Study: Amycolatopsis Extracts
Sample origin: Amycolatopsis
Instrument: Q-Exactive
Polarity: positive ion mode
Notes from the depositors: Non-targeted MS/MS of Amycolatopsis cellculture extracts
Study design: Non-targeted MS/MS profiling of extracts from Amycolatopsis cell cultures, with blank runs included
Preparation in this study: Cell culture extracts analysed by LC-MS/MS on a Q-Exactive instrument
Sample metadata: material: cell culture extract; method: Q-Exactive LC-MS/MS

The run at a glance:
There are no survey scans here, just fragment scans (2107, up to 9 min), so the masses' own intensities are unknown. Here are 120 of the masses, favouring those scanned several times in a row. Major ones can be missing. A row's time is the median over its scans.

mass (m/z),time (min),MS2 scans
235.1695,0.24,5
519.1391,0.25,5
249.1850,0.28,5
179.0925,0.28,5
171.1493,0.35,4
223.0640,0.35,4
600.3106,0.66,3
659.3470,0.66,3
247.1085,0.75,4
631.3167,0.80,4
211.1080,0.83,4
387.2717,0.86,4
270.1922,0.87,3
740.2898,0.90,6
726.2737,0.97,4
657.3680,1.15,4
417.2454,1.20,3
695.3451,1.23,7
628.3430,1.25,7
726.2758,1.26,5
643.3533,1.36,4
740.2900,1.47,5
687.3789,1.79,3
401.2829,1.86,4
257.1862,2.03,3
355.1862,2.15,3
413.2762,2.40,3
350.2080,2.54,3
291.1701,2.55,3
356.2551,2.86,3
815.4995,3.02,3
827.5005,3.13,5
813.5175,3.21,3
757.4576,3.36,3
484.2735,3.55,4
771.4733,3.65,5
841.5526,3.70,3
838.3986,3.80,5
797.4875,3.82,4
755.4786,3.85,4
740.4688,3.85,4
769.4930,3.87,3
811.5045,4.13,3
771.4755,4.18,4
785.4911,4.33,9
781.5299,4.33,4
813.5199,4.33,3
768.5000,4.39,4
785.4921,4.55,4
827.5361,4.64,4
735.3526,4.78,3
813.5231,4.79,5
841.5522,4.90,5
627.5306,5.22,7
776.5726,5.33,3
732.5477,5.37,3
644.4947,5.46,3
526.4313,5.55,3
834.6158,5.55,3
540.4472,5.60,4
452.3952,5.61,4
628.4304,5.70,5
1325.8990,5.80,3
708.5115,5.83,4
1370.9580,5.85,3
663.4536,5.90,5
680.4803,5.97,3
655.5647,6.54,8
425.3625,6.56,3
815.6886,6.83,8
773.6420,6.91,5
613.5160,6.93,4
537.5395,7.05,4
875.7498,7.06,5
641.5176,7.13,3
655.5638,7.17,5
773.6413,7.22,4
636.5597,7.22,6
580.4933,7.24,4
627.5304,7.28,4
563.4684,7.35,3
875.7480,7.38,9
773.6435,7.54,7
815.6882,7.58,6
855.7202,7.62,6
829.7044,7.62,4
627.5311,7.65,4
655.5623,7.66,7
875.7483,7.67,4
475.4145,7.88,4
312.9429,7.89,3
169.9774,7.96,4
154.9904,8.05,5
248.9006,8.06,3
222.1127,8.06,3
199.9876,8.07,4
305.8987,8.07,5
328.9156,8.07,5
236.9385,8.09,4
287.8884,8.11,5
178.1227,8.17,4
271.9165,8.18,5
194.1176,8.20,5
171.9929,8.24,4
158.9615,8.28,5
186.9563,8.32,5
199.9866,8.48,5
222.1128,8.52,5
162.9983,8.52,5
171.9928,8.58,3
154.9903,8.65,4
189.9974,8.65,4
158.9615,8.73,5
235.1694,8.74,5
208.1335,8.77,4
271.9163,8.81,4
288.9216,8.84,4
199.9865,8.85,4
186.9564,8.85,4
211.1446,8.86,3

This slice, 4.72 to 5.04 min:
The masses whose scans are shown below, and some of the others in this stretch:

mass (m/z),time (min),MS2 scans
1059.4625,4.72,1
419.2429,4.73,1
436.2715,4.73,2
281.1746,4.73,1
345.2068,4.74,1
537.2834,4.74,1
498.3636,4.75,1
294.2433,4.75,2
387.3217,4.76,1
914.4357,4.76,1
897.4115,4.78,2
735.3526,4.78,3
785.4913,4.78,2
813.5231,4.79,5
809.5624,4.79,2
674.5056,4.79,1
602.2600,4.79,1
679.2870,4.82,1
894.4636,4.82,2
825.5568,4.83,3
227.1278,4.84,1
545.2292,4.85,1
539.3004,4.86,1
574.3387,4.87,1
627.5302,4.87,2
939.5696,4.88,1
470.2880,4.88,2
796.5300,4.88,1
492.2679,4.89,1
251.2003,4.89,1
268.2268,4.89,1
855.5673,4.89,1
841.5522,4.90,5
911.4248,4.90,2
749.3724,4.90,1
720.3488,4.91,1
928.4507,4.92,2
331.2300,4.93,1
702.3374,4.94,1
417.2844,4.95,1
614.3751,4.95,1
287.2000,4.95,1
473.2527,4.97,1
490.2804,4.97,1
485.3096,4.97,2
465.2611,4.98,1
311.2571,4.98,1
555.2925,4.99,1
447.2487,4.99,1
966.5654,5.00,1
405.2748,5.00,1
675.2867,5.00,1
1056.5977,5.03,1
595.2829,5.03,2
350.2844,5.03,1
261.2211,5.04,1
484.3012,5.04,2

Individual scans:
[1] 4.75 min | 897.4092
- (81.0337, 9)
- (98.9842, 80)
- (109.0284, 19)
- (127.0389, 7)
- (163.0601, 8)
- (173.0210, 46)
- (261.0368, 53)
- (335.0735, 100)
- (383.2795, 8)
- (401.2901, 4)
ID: Tentative composition C37H70O22P+. (p = 0.61).
Possible structures for C37H69O22P [M+H]+ (probability): LPIM2(16:0/0:0), CCCCCCCCCCCCCCCC(=O)OCC(O)COP(=O)(O)OC1C(OC2OC(CO)C(O)C(O)C2O)C(O)C(O)C(O)C1OC1OC(CO)C(O)C(O)C1O 0.37; other 0.63
Peak formulas, by exact mass: 81.0337 C5H5O+; 98.9842 H4O4P+; 109.0284 C6H5O2+; 127.0389 C6H7O3+; 163.0601 C6H11O5+; 173.0210 C3H10O6P+; 261.0368 C6H14O9P+; 335.0735 C9H20O11P+; 383.2795 C22H39O5+

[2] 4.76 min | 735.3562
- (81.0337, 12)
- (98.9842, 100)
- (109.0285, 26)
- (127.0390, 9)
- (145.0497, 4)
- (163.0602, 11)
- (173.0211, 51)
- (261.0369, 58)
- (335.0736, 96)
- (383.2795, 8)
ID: Tentative composition C31H60O17P+. (p = 0.81).
Peak formulas, by exact mass: 81.0337 C5H5O+; 98.9842 H4O4P+; 109.0285 C6H5O2+; 127.0390 C6H7O3+; 145.0497 C6H9O4+; 163.0602 C6H11O5+; 173.0211 C3H10O6P+; 261.0369 C6H14O9P+; 335.0736 C9H20O11P+; 383.2795 C22H39O5+

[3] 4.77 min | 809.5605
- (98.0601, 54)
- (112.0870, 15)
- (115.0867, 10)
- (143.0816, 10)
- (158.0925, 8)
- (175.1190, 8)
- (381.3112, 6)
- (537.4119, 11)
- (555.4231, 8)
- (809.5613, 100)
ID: Fragments with one fitting formula: 143.0816 C6H11N2O2+, 115.0867 C5H11N2O+.

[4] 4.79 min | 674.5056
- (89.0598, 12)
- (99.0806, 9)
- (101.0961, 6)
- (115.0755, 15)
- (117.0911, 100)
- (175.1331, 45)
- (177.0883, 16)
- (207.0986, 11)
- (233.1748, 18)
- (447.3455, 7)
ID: [M+NH4]+ of C33H68O12; best candidate, uncertain: PPG (11), CC(O)COC(C)COC(C)COC(C)COC(C)COC(C)COC(C)COC(C)COC(C)COC(C)COC(C)CO. (p = 0.69).
Possible structures for C33H68O12 [M+NH4]+ (probability): PPG (11), CC(O)COC(C)COC(C)COC(C)COC(C)COC(C)COC(C)COC(C)COC(C)COC(C)COC(C)CO 0.69; other 0.31
Peak formulas, by exact mass: 89.0598 C4H9O2+; 99.0806 C6H11O+; 101.0961 C6H13O+; 115.0755 C6H11O2+; 117.0911 C6H13O2+; 175.1331 C9H19O3+; 233.1748 C12H25O4+

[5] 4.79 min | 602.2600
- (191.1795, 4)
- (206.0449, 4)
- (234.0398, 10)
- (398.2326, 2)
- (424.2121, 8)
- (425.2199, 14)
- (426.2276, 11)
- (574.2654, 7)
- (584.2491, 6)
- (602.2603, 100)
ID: C31H40NO11+; most likely C31H39NO11 as [M+H]+. No structure assigned. (p = 0.73).
Peak formulas, by exact mass: 191.1795 C14H23+; 206.0449 C10H8NO4+; 234.0398 C11H8NO5+; 398.2326 C24H32NO4+; 424.2121 C25H30NO5+ (C6H10O6 lost); 426.2276 C25H32NO5+ (C6H8O6 lost); 574.2654 C30H40NO10+ (CO lost); 584.2491 C31H38NO10+ (H2O lost); 602.2603 C31H40NO11+ precursor

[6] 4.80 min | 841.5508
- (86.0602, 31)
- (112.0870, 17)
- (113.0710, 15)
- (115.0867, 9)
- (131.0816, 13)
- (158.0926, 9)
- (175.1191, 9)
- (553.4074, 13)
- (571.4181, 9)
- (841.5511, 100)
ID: C39H73N10O10+; most likely C39H72N10O10 as [M+H]+. No structure assigned. (p = 0.86).
Possible structures for C39H72N10O10 [M+H]+ (probability): CCCCCCCCCCCCCCCC(=O)NC(CCCN(O)C=O)C(=O)NC(CCCNC(=N)N)C(=O)N(O)CCCC1NC(=O)C(CCCN(O)C=O)NC1=O (in silico) 0.08; CC(C)CCCCCCCCCCCCC(=O)NC(CCCN(O)C=O)C(=O)NC(CCCNC(=N)N)C(=O)N(O)CCCC1NC(=O)C(CCCN(O)C=O)NC1=O (in silico) 0.03; other 0.89
Peak formulas, by exact mass: 86.0602 C4H8NO+; 112.0870 C5H10N3+; 113.0710 C5H9N2O+; 115.0867 C5H11N2O+; 131.0816 C5H11N2O2+; 158.0926 C6H12N3O2+; 175.1191 C6H15N4O2+; 841.5511 C39H73N10O10+ precursor

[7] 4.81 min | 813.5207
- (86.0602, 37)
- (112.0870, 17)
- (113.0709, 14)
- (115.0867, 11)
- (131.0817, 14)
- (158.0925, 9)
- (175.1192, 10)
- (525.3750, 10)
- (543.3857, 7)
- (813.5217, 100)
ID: Tentative composition C37H69N10O10+. (p = 0.51).
Peak formulas, by exact mass: 86.0602 C4H8NO+; 112.0870 C5H10N3+; 113.0709 C5H9N2O+; 115.0867 C5H11N2O+; 131.0817 C5H11N2O2+; 158.0925 C6H12N3O2+; 175.1192 C6H15N4O2+; 813.5217 C37H69N10O10+ precursor

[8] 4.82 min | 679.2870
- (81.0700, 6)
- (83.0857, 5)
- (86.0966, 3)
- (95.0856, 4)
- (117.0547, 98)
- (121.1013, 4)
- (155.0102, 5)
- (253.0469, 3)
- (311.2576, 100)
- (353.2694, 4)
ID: Fragments with one fitting formula: 117.0547 C5H9O3+, 81.0700 C6H9+. Formula candidates: C36H43N2O11+ 0.08.

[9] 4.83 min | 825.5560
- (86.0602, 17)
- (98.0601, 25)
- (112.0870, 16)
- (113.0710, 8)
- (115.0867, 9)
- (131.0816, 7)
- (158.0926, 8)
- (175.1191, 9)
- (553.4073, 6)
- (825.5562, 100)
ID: C39H73N10O9+; most likely C39H72N10O9 as [M+H]+. No structure assigned. (p = 0.77).
Peak formulas, by exact mass: 86.0602 C4H8NO+; 98.0601 C5H8NO+; 112.0870 C5H10N3+; 113.0710 C5H9N2O+; 115.0867 C5H11N2O+; 131.0816 C5H11N2O2+; 158.0926 C6H12N3O2+; 175.1191 C6H15N4O2+; 825.5562 C39H73N10O9+ precursor

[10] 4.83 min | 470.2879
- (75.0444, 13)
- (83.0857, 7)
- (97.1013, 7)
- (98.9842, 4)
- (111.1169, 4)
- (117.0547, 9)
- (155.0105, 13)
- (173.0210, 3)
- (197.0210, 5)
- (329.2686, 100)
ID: Composition C21H45NO8P+; not identified further. (p = 0.99). Likely class: Glycerophospholipids.
Peak formulas, by exact mass: 75.0444 C3H7O2+; 83.0857 C6H11+; 97.1013 C7H13+; 98.9842 H4O4P+; 117.0547 C5H9O3+; 155.0105 C3H8O5P+; 197.0210 C5H10O6P+; 329.2686 C19H37O4+ (C2H8NO4P lost)

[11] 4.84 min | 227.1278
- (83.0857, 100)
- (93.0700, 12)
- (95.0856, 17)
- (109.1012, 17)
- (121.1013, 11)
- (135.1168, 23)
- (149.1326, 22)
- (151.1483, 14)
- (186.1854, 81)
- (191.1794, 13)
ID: C12H19O4+; most likely C12H18O4 as [M+H]+. No structure assigned. (p = 0.94).
Possible structures for C12H18O4 [M+H]+ (probability): 1,6-Bis(acryloyloxy)hexane, C=CC(=O)OCCCCCCOC(=O)C=C 0.10; other 0.90
Peak formulas, by exact mass: 83.0857 C6H11+ (C6H8O4 lost); 93.0700 C7H9+ (C5H10O4 lost); 95.0856 C7H11+ (C5H8O4 lost); 109.1012 C8H13+ (C4H6O4 lost); 121.1013 C9H13+ (C3H6O4 lost); 135.1168 C10H15+ (C2H4O4 lost); 149.1326 C11H17+ (CH2O4 lost)

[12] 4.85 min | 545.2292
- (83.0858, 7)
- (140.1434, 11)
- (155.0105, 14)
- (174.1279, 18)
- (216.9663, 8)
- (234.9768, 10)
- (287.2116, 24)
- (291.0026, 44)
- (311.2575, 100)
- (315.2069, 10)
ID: Fragments with one fitting formula: 174.1279 C12H16N+, 140.1434 C9H18N+, 83.0858 C6H11+.

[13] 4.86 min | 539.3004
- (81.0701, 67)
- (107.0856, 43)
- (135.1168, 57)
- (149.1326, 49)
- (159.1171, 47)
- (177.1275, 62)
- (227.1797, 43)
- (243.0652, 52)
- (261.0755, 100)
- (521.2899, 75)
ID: Tentative composition C32H43O7+. (p = 0.84).
Peak formulas, by exact mass: 81.0701 C6H9+; 107.0856 C8H11+; 135.1168 C10H15+; 149.1326 C11H17+; 159.1171 C12H15+; 177.1275 C12H17O+; 227.1797 C17H23+; 243.0652 C14H11O4+; 261.0755 C14H13O5+; 521.2899 C32H41O6+ (H2O lost)

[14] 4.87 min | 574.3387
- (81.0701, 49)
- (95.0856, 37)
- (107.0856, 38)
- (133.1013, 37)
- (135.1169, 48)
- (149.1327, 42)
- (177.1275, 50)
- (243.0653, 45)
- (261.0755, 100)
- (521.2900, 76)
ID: Formula candidates: C32H48NO8+ 0.50. If C32H48NO8+: peaks explained: 521.2900 C32H41O6+, 261.0755 C14H13O5+, 243.0653 C14H11O4+, 177.1275 C12H17O+, 149.1327 C11H17+, 135.1169 C10H15+, 133.1013 C10H13+, 107.0856 C8H11+, 95.0856 C7H11+, 81.0701 C6H9+. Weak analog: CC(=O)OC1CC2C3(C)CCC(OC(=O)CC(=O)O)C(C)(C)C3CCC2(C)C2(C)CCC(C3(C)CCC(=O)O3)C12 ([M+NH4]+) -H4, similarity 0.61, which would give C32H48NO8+.

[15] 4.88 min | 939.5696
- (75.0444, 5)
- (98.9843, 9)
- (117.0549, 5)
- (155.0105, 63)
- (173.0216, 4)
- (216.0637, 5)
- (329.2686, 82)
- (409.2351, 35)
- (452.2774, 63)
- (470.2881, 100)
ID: Composition C42H89N2O16P2+; not identified further. (p = 0.94).
Peak formulas, by exact mass: 75.0444 C3H7O2+; 98.9843 H4O4P+; 117.0549 C5H9O3+; 155.0105 C3H8O5P+; 216.0637 C5H15NO6P+; 329.2686 C19H37O4+

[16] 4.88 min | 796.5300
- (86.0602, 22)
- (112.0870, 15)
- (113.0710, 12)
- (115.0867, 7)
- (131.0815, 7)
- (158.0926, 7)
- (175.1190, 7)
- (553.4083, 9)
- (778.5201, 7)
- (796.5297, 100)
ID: Neutral losses: H2O to 778.5201. Fragments with one fitting formula: 131.0815 C5H11N2O2+, 115.0867 C5H11N2O+, 113.0710 C5H9N2O+, 86.0602 C4H8NO+.

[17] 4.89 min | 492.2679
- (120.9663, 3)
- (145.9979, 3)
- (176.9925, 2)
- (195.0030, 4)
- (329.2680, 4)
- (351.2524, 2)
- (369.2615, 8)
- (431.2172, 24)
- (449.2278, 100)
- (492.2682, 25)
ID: Tentatively the lipid LPE 16:0;O (C21H44NO8P, [M+Na]+). (p = 0.50).
Peak formulas, by exact mass: 195.0030 C3H9NaO6P+; 369.2615 C19H38NaO5+ (C2H6NO3P lost); 431.2172 C19H37NaO7P+ (C2H7NO lost); 449.2278 C19H39NaO8P+ (C2H5N lost); 492.2682 C21H44NNaO8P+ precursor

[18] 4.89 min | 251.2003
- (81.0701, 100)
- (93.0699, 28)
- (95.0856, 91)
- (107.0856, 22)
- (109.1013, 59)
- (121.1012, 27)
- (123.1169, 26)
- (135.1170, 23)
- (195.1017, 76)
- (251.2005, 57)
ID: Composition C16H27O2+; not identified further. (p = 1.00).
Peak formulas, by exact mass: 81.0701 C6H9+ (C10H18O2 lost); 93.0699 C7H9+ (C9H18O2 lost); 95.0856 C7H11+ (C9H16O2 lost); 107.0856 C8H11+ (C8H16O2 lost); 109.1013 C8H13+ (C8H14O2 lost); 121.1012 C9H13+ (C7H14O2 lost); 123.1169 C9H15+ (C7H12O2 lost); 135.1170 C10H15+ (C6H12O2 lost); 251.2005 C16H27O2+ precursor

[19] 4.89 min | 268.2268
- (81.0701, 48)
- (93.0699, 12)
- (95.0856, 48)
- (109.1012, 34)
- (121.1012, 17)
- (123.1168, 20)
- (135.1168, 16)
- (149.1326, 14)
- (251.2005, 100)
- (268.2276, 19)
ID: Composition C16H30NO2+; not identified further. (p = 0.97).
Peak formulas, by exact mass: 81.0701 C6H9+ (C10H21NO2 lost); 93.0699 C7H9+ (C9H21NO2 lost); 95.0856 C7H11+ (C9H19NO2 lost); 109.1012 C8H13+ (C8H17NO2 lost); 121.1012 C9H13+ (C7H17NO2 lost); 123.1168 C9H15+ (C7H15NO2 lost); 135.1168 C10H15+ (C6H15NO2 lost); 149.1326 C11H17+ (C5H13NO2 lost); 251.2005 C16H27O2+ (NH3 lost); 268.2276 C16H30NO2+ precursor

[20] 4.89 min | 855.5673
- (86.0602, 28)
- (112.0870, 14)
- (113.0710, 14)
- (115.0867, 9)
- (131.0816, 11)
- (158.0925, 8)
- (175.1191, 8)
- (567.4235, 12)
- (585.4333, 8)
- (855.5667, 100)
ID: Fragments with one fitting formula: 131.0816 C5H11N2O2+, 115.0867 C5H11N2O+, 113.0710 C5H9N2O+, 86.0602 C4H8NO+.

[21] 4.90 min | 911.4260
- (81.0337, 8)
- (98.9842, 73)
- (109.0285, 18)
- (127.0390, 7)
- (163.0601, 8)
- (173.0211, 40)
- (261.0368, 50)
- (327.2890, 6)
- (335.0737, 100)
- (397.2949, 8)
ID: Tentative composition C38H72O22P+. (p = 0.68).
Possible structures for C38H71O22P [M+H]+ (probability): LPIM2(17:0/0:0), CCCCCCCCCCCCCCCCC(=O)OCC(O)COP(=O)(O)OC1C(OC2OC(CO)C(O)C(O)C2O)C(O)C(O)C(O)C1OC1OC(CO)C(O)C(O)C1O 0.44; other 0.56
Peak formulas, by exact mass: 81.0337 C5H5O+; 98.9842 H4O4P+; 109.0285 C6H5O2+; 127.0390 C6H7O3+; 163.0601 C6H11O5+; 173.0211 C3H10O6P+; 261.0368 C6H14O9P+; 327.2890 C20H39O3+; 335.0737 C9H20O11P+; 397.2949 C23H41O5+

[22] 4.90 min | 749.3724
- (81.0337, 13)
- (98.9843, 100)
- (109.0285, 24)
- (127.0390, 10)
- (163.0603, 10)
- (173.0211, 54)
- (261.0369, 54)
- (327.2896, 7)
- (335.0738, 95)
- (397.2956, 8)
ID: [M+H]+ of C32H61O17P; probably LPIM1(17:0/0:0), CCCCCCCCCCCCCCCCC(=O)OCC(O)COP(=O)(O)OC1C(O)C(O)C(O)C(O)C1OC1OC(CO)C(O)C(O)C1O or a near isomer. (p = 0.72).
Peak formulas, by exact mass: 81.0337 C5H5O+; 98.9843 H4O4P+; 109.0285 C6H5O2+; 127.0390 C6H7O3+; 163.0603 C6H11O5+; 173.0211 C3H10O6P+; 261.0369 C6H14O9P+; 327.2896 C20H39O3+; 335.0738 C9H20O11P+; 397.2956 C23H41O5+

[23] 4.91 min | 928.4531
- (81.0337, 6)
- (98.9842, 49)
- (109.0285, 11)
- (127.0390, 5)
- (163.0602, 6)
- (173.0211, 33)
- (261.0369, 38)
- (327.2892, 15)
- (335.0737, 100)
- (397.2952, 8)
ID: Tentative composition C38H75NO22P+. (p = 0.68).
Possible structures for C38H71O22P [M+NH4]+ (probability): LPIM2(17:0/0:0), CCCCCCCCCCCCCCCCC(=O)OCC(O)COP(=O)(O)OC1C(OC2OC(CO)C(O)C(O)C2O)C(O)C(O)C(O)C1OC1OC(CO)C(O)C(O)C1O 0.48; other 0.52
Peak formulas, by exact mass: 81.0337 C5H5O+; 98.9842 H4O4P+; 109.0285 C6H5O2+; 127.0390 C6H7O3+; 163.0602 C6H11O5+; 173.0211 C3H10O6P+; 261.0369 C6H14O9P+; 327.2892 C20H39O3+; 335.0737 C9H20O11P+; 397.2952 C23H41O5+

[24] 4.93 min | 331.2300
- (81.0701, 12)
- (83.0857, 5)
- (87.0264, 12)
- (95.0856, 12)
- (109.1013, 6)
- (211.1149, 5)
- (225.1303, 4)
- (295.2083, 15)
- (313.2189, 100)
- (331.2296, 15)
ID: C18H35O3S+; most likely C18H34O3S as [M+H]+. No structure assigned. (p = 0.81).
Possible structures for C18H34O3S [M+H]+ (probability): O=C(O)CCCCCCCC1CCC(CCCCCCO)S1 (in silico) 0.07; 8-[3-[(2R)-2-hydroxyoctyl]thiiran-2-yl]octanoic acid, CCCCCCC(O)CC1SC1CCCCCCCC(=O)O 0.04; other 0.89
Peak formulas, by exact mass: 81.0701 C6H9+; 83.0857 C6H11+; 87.0264 C4H7S+; 95.0856 C7H11+; 109.1013 C8H13+; 295.2083 C18H31OS+ (2 H2O lost); 313.2189 C18H33O2S+ (H2O lost); 331.2296 C18H35O3S+ precursor

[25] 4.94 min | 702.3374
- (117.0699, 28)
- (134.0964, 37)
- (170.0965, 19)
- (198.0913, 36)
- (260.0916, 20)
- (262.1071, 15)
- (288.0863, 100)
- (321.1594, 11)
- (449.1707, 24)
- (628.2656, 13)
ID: Fragments with one fitting formula: 170.0965 C12H12N+, 134.0964 C9H12N+, 117.0699 C9H9+.

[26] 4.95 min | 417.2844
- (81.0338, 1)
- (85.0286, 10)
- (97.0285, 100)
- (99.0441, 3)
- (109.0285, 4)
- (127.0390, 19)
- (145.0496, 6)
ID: Tentative composition C22H41O7+. (p = 0.73).
Peak formulas, by exact mass: 85.0286 C4H5O2+; 97.0285 C5H5O2+; 127.0390 C6H7O3+; 145.0496 C6H9O4+

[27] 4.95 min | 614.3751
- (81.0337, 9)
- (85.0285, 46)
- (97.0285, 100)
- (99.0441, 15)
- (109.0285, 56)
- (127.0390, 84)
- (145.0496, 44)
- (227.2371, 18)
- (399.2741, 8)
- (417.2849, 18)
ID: C28H56NO13+; most likely C28H52O13 as [M+NH4]+. No structure assigned. (p = 0.99).
Peak formulas, by exact mass: 81.0337 C5H5O+; 85.0285 C4H5O2+; 97.0285 C5H5O2+; 99.0441 C5H7O2+; 109.0285 C6H5O2+; 127.0390 C6H7O3+; 145.0496 C6H9O4+; 227.2371 C15H31O+; 417.2849 C22H41O7+ (C6H15NO6 lost)

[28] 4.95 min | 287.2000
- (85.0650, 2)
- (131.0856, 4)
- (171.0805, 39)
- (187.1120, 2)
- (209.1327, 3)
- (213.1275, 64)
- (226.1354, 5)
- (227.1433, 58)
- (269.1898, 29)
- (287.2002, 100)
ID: Composition C19H27O2+; not identified further. (p = 1.00). Likely class: Prenol lipids.
Peak formulas, by exact mass: 131.0856 C10H11+ (C9H16O2 lost); 171.0805 C12H11O+ (C7H16O lost); 209.1327 C16H17+; 213.1275 C15H17O+ (C4H10O lost); 227.1433 C16H19O+ (C3H8O lost); 269.1898 C19H25O+ (H2O lost); 287.2002 C19H27O2+ precursor

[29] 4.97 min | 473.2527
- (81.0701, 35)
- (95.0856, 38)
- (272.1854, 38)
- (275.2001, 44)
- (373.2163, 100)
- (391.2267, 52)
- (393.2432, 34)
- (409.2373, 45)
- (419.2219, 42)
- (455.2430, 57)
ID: Tentative composition C27H37O7+. Another ion of the same compound would help confirm this. (p = 0.87).
Peak formulas, by exact mass: 81.0701 C6H9+; 95.0856 C7H11+; 275.2001 C18H27O2+ (C9H10O5 lost); 373.2163 C26H29O2+; 391.2267 C26H31O3+; 393.2432 C26H33O3+ (CH4O4 lost); 409.2373 C26H33O4+ (CH2O2 + H2O lost); 419.2219 C27H31O4+ (3 H2O lost); 455.2430 C27H35O6+ (H2O lost)

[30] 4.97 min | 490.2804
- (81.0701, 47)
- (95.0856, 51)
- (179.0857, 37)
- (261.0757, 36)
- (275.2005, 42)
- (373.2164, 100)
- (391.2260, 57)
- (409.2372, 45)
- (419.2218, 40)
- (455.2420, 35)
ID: C27H40NO7+; most likely C27H36O7 as [M+NH4]+. No structure assigned. (p = 0.90).
Peak formulas, by exact mass: 81.0701 C6H9+; 95.0856 C7H11+; 179.0857 C14H11+; 261.0757 C14H13O5+; 275.2005 C18H27O2+; 373.2164 C26H29O2+; 391.2260 C26H31O3+; 409.2372 C26H33O4+; 419.2218 C27H31O4+; 455.2420 C27H35O6+ (H2O + NH3 lost)

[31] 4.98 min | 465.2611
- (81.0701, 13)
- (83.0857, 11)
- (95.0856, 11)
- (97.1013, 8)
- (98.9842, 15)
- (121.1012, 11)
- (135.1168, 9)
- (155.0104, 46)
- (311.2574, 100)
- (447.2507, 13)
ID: Tentative composition C22H42O8P+. (p = 0.81).
Peak formulas, by exact mass: 81.0701 C6H9+; 83.0857 C6H11+; 95.0856 C7H11+; 97.1013 C7H13+; 98.9842 H4O4P+; 121.1012 C9H13+; 135.1168 C10H15+; 155.0104 C3H8O5P+; 311.2574 C19H35O3+ (C3H7O5P lost); 447.2507 C22H40O7P+ (H2O lost)

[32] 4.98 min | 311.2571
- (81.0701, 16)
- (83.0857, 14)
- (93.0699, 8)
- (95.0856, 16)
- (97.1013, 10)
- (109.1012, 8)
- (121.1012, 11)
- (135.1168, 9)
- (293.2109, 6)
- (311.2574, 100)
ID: Composition C19H35O3+; not identified further. (p = 1.00). Likely class: Glycerolipids.
Peak formulas, by exact mass: 81.0701 C6H9+; 83.0857 C6H11+; 93.0699 C7H9+; 95.0856 C7H11+; 97.1013 C7H13+; 109.1012 C8H13+; 121.1012 C9H13+ (C10H22O3 lost); 135.1168 C10H15+ (C9H20O3 lost); 311.2574 C19H35O3+ precursor

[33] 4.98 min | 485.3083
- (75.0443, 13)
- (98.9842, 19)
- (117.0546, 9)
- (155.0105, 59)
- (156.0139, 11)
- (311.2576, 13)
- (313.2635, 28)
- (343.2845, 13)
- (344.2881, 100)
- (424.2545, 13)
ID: Neutral losses: C2H8NO4P to 344.2881. Fragments with one fitting formula: 117.0546 C5H9O3+, 75.0443 C3H7O2+.

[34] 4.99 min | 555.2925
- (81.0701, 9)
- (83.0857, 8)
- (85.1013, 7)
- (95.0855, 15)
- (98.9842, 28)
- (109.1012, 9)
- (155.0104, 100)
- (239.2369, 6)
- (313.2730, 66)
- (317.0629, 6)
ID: Likely the lipid LPI 16:0 (C25H49O12P, [M+H-H2O]+). (p = 0.83).
Peak formulas, by exact mass: 81.0701 C6H9+; 83.0857 C6H11+; 85.1013 C6H13+; 95.0855 C7H11+; 98.9842 H4O4P+; 109.1012 C8H13+; 155.0104 C3H8O5P+; 239.2369 C16H31O+; 313.2730 C19H37O3+; 317.0629 C9H18O10P+

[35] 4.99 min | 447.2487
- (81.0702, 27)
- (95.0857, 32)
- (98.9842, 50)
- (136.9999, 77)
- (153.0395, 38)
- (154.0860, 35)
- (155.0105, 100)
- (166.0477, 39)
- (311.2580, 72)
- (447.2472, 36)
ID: Fragments with one fitting formula: 95.0857 C7H11+, 81.0702 C6H9+.

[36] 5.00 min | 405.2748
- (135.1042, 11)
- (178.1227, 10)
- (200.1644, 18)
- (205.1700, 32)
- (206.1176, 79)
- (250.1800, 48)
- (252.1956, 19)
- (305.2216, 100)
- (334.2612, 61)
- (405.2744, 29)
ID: Composition C23H37N2O4+; not identified further. (p = 0.94).
Peak formulas, by exact mass: 135.1042 C9H13N+•; 178.1227 C11H16NO+; 200.1644 C11H22NO2+; 205.1700 C13H21N2+; 206.1176 C12H16NO2+ (C11H21NO2 lost); 250.1800 C15H24NO2+ (C8H13NO2 lost); 252.1956 C15H26NO2+ (C8H11NO2 lost); 305.2216 C18H29N2O2+ (C5H8O2 lost); 334.2612 C20H34N2O2+•; 405.2744 C23H37N2O4+ precursor

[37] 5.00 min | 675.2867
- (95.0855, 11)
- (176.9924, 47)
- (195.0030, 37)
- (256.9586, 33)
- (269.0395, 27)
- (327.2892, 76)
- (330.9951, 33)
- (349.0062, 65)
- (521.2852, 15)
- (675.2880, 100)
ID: Fragments with one fitting formula: 95.0855 C7H11+.

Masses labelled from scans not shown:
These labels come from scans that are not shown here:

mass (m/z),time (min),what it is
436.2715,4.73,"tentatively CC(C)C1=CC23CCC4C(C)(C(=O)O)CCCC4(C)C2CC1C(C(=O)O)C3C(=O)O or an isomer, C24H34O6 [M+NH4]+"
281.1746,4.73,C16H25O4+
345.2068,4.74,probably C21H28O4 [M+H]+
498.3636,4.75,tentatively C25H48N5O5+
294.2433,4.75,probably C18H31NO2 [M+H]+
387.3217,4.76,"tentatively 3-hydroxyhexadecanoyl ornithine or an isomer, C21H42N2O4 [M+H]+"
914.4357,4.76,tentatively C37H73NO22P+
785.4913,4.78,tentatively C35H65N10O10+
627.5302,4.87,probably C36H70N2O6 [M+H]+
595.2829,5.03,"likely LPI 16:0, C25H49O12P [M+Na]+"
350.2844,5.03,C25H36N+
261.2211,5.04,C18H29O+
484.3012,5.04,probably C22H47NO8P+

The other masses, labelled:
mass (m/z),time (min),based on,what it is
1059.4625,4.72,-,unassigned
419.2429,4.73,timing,probably [M+H]+ of the molecule that gives 436.2715 (C24H34O6)
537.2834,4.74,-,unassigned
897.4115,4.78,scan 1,tentatively C37H70O22P+
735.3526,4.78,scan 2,tentatively C31H60O17P+
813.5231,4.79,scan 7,tentatively C37H69N10O10+
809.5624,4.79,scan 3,unassigned
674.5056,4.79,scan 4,"tentatively PPG (11), C33H68O12 [M+NH4]+, usually a lab contaminant"
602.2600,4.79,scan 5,probably C31H39NO11 [M+H]+
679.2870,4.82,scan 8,unassigned
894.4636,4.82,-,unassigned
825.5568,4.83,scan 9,probably C39H72N10O9 [M+H]+
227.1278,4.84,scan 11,probably C12H18O4 [M+H]+
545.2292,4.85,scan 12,unassigned
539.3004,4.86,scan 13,tentatively C32H43O7+
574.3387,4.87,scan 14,unassigned
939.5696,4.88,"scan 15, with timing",probably [2M+H]+ of the molecule that gives 492.2679 (tentatively LPE 16:0;O)
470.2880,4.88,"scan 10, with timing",probably [M+H]+ of the molecule that gives 492.2679 (tentatively LPE 16:0;O)
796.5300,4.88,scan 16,unassigned
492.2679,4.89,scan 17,"tentatively LPE 16:0;O, C21H44NO8P [M+Na]+"
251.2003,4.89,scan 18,C16H27O2+
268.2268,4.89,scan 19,C16H30NO2+
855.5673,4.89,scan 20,unassigned
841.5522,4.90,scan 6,probably C39H72N10O10 [M+H]+
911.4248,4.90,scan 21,tentatively C38H72O22P+
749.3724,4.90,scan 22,"likely LPIM1(17:0/0:0) or an isomer, C32H61O17P [M+H]+"
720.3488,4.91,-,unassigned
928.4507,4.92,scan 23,tentatively C38H75NO22P+
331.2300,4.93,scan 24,probably C18H34O3S [M+H]+
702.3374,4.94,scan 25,unassigned
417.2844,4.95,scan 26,tentatively C22H41O7+
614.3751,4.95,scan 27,probably C28H52O13 [M+NH4]+
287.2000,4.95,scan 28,C19H27O2+
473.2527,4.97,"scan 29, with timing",probably [M+H]+ of the molecule that gives 490.2804 (C27H36O7)
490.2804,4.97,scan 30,probably C27H36O7 [M+NH4]+
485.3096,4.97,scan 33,unassigned
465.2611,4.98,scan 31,tentatively C22H42O8P+
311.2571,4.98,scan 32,C19H35O3+
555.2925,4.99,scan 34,"likely LPI 16:0, C25H49O12P [M+H-H2O]+"
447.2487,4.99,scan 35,unassigned
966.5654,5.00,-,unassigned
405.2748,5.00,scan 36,C23H37N2O4+
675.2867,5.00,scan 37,unassigned
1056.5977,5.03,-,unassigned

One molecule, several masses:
- At 4.73 min, 2 masses probably come from one molecule, tentatively CC(C)C1=CC23CCC4C(C)(C(=O)O)CCCC4(C)C2CC1C(C(=O)O)C3C(=O)O or an isomer (C24H34O6): 436.2715 [M+NH4]+ and 419.2429 [M+H]+.
- At 4.89 min, 3 masses probably come from one molecule, tentatively LPE 16:0;O (C21H44NO8P): 492.2679 [M+Na]+, 470.2880 [M+H]+ and 939.5696 [2M+H]+.
- At 4.97 min, 2 masses probably come from one molecule, C27H36O7: 490.2804 [M+NH4]+ and 473.2527 [M+H]+.